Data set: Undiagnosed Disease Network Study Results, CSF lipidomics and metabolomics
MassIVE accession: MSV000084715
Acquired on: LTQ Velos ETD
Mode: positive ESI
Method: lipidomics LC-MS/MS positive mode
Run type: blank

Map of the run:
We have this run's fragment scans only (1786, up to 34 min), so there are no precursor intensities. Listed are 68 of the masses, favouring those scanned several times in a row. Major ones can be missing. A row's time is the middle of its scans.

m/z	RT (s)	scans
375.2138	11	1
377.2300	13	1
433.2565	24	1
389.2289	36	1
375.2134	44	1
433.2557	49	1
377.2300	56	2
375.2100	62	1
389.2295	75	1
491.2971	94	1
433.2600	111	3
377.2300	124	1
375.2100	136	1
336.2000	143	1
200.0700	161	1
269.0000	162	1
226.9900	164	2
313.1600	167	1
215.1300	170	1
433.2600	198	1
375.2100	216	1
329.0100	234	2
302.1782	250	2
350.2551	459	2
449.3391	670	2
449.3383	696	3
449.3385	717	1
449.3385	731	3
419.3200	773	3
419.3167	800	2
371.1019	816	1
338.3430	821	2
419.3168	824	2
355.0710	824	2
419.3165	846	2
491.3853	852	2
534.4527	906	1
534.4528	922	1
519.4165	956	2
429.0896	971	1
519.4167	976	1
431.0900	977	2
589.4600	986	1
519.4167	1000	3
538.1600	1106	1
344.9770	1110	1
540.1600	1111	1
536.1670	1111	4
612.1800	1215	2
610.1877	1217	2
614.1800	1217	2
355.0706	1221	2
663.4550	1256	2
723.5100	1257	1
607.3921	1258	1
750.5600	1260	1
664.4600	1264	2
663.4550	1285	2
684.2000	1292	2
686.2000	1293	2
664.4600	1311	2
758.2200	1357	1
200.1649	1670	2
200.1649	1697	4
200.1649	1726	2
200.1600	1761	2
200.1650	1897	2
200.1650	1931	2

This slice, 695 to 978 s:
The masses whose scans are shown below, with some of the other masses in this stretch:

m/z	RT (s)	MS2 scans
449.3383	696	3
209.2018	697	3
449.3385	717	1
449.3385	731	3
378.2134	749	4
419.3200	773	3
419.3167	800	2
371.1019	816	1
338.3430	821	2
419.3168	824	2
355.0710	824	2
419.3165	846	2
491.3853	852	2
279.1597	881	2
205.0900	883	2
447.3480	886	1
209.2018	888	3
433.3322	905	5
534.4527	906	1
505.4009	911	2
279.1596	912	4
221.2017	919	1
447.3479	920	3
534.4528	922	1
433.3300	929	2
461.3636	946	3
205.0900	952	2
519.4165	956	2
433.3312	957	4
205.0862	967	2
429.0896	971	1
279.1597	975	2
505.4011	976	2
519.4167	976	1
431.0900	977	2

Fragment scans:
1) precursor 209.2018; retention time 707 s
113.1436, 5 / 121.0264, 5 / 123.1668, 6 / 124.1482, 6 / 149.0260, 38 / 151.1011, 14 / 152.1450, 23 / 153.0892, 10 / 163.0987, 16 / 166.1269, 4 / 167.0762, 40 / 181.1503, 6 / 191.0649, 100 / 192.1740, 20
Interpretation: Mass differences fit NH3 to 192.1740. Low-mass fragments fit 152.1450 C10H18N+. Formula: undetermined. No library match.

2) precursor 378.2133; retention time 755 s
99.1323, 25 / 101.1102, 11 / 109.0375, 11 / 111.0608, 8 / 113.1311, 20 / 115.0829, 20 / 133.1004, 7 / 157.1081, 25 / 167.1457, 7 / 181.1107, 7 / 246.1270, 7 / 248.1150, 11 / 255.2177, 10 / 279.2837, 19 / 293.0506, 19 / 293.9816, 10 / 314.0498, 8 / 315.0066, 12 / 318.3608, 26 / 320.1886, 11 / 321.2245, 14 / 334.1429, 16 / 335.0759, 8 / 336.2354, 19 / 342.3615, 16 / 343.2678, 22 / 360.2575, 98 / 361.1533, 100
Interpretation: Low-mass fragments fit 113.1311 C8H17+. Formula: undetermined. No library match.

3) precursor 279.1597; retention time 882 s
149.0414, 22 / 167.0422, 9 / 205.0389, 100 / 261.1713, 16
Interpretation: Composition C16H23O4+; not identified further. This scan alone may not settle the call. Much of the strong signal is not assigned to this ion.

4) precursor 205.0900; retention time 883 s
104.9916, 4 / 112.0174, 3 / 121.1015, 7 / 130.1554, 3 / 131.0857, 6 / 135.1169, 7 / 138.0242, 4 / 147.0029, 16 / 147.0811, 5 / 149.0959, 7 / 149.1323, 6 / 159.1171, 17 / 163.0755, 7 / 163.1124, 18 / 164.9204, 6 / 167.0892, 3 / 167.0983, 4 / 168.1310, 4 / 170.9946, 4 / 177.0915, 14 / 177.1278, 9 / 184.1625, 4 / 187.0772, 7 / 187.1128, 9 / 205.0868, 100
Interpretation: Formula: undetermined. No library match.

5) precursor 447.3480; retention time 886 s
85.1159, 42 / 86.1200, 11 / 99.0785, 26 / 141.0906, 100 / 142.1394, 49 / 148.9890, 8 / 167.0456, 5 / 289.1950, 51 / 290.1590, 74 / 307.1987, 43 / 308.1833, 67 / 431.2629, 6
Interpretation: Tentative composition C28H47O4+. Much of the strong signal is not assigned to this ion.

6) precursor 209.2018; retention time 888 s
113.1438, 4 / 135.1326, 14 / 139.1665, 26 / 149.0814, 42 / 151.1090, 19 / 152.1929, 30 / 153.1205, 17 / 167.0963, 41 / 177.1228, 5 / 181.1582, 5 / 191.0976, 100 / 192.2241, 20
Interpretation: Reads as siloxane background ion. This scan alone may not settle the call. Confidence 0.92.

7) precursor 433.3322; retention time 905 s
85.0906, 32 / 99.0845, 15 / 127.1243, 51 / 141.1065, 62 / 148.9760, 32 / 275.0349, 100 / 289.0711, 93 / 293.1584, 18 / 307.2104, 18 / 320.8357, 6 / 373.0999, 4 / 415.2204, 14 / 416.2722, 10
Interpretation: Tentative composition C27H45O4+. This scan alone may not settle the call. Much of the strong signal is not assigned to this ion.

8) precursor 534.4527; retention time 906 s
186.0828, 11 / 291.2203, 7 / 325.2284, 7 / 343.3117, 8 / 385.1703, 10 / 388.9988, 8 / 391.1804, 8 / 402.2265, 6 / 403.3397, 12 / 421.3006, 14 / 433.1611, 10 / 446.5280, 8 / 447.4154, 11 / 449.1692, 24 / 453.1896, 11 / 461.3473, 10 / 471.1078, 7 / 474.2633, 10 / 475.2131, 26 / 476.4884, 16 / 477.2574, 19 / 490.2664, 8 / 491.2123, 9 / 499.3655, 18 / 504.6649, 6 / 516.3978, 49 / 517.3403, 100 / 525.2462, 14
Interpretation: Tentative composition C33H60NO4+. This scan alone may not settle the call. Much of the strong signal is not assigned to this ion.

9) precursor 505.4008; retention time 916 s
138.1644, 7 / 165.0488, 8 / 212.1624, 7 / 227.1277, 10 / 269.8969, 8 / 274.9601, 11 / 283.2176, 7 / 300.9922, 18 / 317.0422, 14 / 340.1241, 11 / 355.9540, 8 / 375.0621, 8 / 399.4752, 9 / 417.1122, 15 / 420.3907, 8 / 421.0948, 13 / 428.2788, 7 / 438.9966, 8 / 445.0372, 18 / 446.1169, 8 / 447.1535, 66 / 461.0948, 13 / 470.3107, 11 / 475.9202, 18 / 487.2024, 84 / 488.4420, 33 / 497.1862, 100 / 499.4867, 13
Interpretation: Tentative composition C30H53N2O4+. This scan alone may not settle the call. Much of the strong signal is not assigned to this ion.

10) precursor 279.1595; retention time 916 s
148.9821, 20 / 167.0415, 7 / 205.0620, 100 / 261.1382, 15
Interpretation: Composition C16H23O4+; not identified further. This scan alone may not settle the call. Much of the strong signal is not assigned to this ion.

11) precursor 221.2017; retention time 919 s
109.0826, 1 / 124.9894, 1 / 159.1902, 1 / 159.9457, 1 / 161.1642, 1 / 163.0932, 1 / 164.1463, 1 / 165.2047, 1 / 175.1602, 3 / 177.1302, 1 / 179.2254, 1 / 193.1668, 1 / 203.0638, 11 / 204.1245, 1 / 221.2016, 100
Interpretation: Mass differences fit C2H6O to 175.1602. Formula: undetermined. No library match.

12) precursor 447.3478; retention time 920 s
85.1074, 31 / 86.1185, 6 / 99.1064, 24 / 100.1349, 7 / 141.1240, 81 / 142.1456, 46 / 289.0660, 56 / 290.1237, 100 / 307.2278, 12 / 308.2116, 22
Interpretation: Tentative composition C28H47O4+. This scan alone may not settle the call. Much of the strong signal is not assigned to this ion.

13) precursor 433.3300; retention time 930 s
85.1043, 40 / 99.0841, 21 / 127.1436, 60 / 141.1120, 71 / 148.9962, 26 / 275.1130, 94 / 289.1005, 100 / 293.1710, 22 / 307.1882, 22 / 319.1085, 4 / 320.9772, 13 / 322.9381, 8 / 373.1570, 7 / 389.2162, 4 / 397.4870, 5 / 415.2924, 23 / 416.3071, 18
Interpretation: Tentative composition C27H45O4+. This scan alone may not settle the call. Much of the strong signal is not assigned to this ion.

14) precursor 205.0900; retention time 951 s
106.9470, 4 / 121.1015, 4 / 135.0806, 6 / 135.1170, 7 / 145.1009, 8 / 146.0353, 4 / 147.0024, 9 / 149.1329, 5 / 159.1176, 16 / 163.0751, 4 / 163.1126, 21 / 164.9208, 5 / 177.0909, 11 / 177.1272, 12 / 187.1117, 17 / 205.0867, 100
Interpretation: Formula: undetermined. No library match.

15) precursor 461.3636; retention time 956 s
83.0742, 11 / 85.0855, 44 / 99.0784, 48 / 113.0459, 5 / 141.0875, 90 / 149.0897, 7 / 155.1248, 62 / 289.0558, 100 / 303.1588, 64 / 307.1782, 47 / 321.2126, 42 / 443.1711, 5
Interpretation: Composition C29H49O4+; not identified further. This scan alone may not settle the call. Much of the strong signal is not assigned to this ion.

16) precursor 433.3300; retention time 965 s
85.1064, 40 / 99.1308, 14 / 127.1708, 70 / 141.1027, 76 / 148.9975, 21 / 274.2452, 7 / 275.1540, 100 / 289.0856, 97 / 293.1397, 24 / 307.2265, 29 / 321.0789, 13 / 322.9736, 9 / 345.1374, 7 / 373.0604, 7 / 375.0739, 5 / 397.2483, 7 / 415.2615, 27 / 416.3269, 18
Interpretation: Tentative composition C27H45O4+. This scan alone may not settle the call. Much of the strong signal is not assigned to this ion.

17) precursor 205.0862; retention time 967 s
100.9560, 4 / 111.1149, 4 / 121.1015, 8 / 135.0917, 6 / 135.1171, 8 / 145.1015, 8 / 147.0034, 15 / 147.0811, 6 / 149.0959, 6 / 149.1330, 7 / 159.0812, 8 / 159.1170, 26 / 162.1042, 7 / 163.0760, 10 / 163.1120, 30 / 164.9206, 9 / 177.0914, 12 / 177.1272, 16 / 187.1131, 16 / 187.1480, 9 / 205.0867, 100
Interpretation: Tentative composition C12H13O3+. This scan alone may not settle the call.

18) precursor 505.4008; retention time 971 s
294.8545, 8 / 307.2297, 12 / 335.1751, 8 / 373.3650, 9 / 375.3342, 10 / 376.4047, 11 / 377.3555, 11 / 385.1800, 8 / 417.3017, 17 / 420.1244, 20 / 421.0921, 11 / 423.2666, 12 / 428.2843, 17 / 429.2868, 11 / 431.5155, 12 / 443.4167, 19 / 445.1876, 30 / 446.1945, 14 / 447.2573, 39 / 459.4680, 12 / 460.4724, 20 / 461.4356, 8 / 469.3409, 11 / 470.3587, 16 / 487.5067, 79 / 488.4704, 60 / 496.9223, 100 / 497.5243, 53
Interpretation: Tentative composition C30H53N2O4+. This scan alone may not settle the call. Much of the strong signal is not assigned to this ion.

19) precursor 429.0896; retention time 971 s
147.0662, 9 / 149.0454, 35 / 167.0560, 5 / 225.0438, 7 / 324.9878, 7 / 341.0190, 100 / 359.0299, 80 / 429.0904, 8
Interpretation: Reads as siloxane background ion. Confidence 0.95.

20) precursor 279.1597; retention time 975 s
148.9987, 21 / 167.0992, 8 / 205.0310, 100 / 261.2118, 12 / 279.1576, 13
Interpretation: Composition C16H23O4+; not identified further. This scan alone may not settle the call. Much of the strong signal is not assigned to this ion.

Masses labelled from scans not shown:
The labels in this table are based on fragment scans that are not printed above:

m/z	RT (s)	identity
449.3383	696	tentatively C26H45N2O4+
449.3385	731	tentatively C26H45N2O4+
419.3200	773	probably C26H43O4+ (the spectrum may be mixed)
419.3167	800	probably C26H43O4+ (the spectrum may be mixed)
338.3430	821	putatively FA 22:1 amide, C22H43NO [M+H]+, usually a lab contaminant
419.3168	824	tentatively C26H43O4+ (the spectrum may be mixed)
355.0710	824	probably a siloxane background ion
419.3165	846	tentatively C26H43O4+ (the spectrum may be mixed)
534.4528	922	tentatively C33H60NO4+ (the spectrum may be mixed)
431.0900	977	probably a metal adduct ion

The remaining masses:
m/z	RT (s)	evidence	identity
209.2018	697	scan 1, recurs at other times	unlabelled (perhaps background, or a peak's tail)
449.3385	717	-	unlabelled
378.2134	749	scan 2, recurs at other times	unlabelled (perhaps background, or a peak's tail)
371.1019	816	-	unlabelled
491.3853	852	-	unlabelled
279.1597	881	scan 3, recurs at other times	probably C16H23O4+ (the spectrum may be mixed) (perhaps background, or a peak's tail)
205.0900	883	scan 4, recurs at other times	unlabelled (perhaps background, or a peak's tail)
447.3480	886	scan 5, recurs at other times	tentatively C28H47O4+ (the spectrum may be mixed) (perhaps background, or a peak's tail)
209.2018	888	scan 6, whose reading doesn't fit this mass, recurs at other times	unlabelled (perhaps background, or a peak's tail)
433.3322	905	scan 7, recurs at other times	tentatively C27H45O4+ (the spectrum may be mixed) (perhaps background, or a peak's tail)
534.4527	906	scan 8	tentatively C33H60NO4+ (the spectrum may be mixed)
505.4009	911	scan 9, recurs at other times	tentatively C30H53N2O4+ (the spectrum may be mixed) (perhaps background, or a peak's tail)
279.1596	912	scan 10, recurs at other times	probably C16H23O4+ (the spectrum may be mixed) (perhaps background, or a peak's tail)
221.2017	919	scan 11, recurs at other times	unlabelled (perhaps background, or a peak's tail)
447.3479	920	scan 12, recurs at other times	tentatively C28H47O4+ (the spectrum may be mixed) (perhaps background, or a peak's tail)
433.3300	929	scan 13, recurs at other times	tentatively C27H45O4+ (the spectrum may be mixed) (perhaps background, or a peak's tail)
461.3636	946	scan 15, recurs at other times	probably C29H49O4+ (the spectrum may be mixed) (perhaps background, or a peak's tail)
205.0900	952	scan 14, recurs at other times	unlabelled (perhaps background, or a peak's tail)
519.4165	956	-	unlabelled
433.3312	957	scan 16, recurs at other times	tentatively C27H45O4+ (the spectrum may be mixed) (perhaps background, or a peak's tail)
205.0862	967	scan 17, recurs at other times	tentatively C12H13O3+ (perhaps background, or a peak's tail)
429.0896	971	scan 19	probably a siloxane background ion
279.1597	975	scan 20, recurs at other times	probably C16H23O4+ (the spectrum may be mixed) (perhaps background, or a peak's tail)
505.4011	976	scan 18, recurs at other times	tentatively C30H53N2O4+ (the spectrum may be mixed) (perhaps background, or a peak's tail)
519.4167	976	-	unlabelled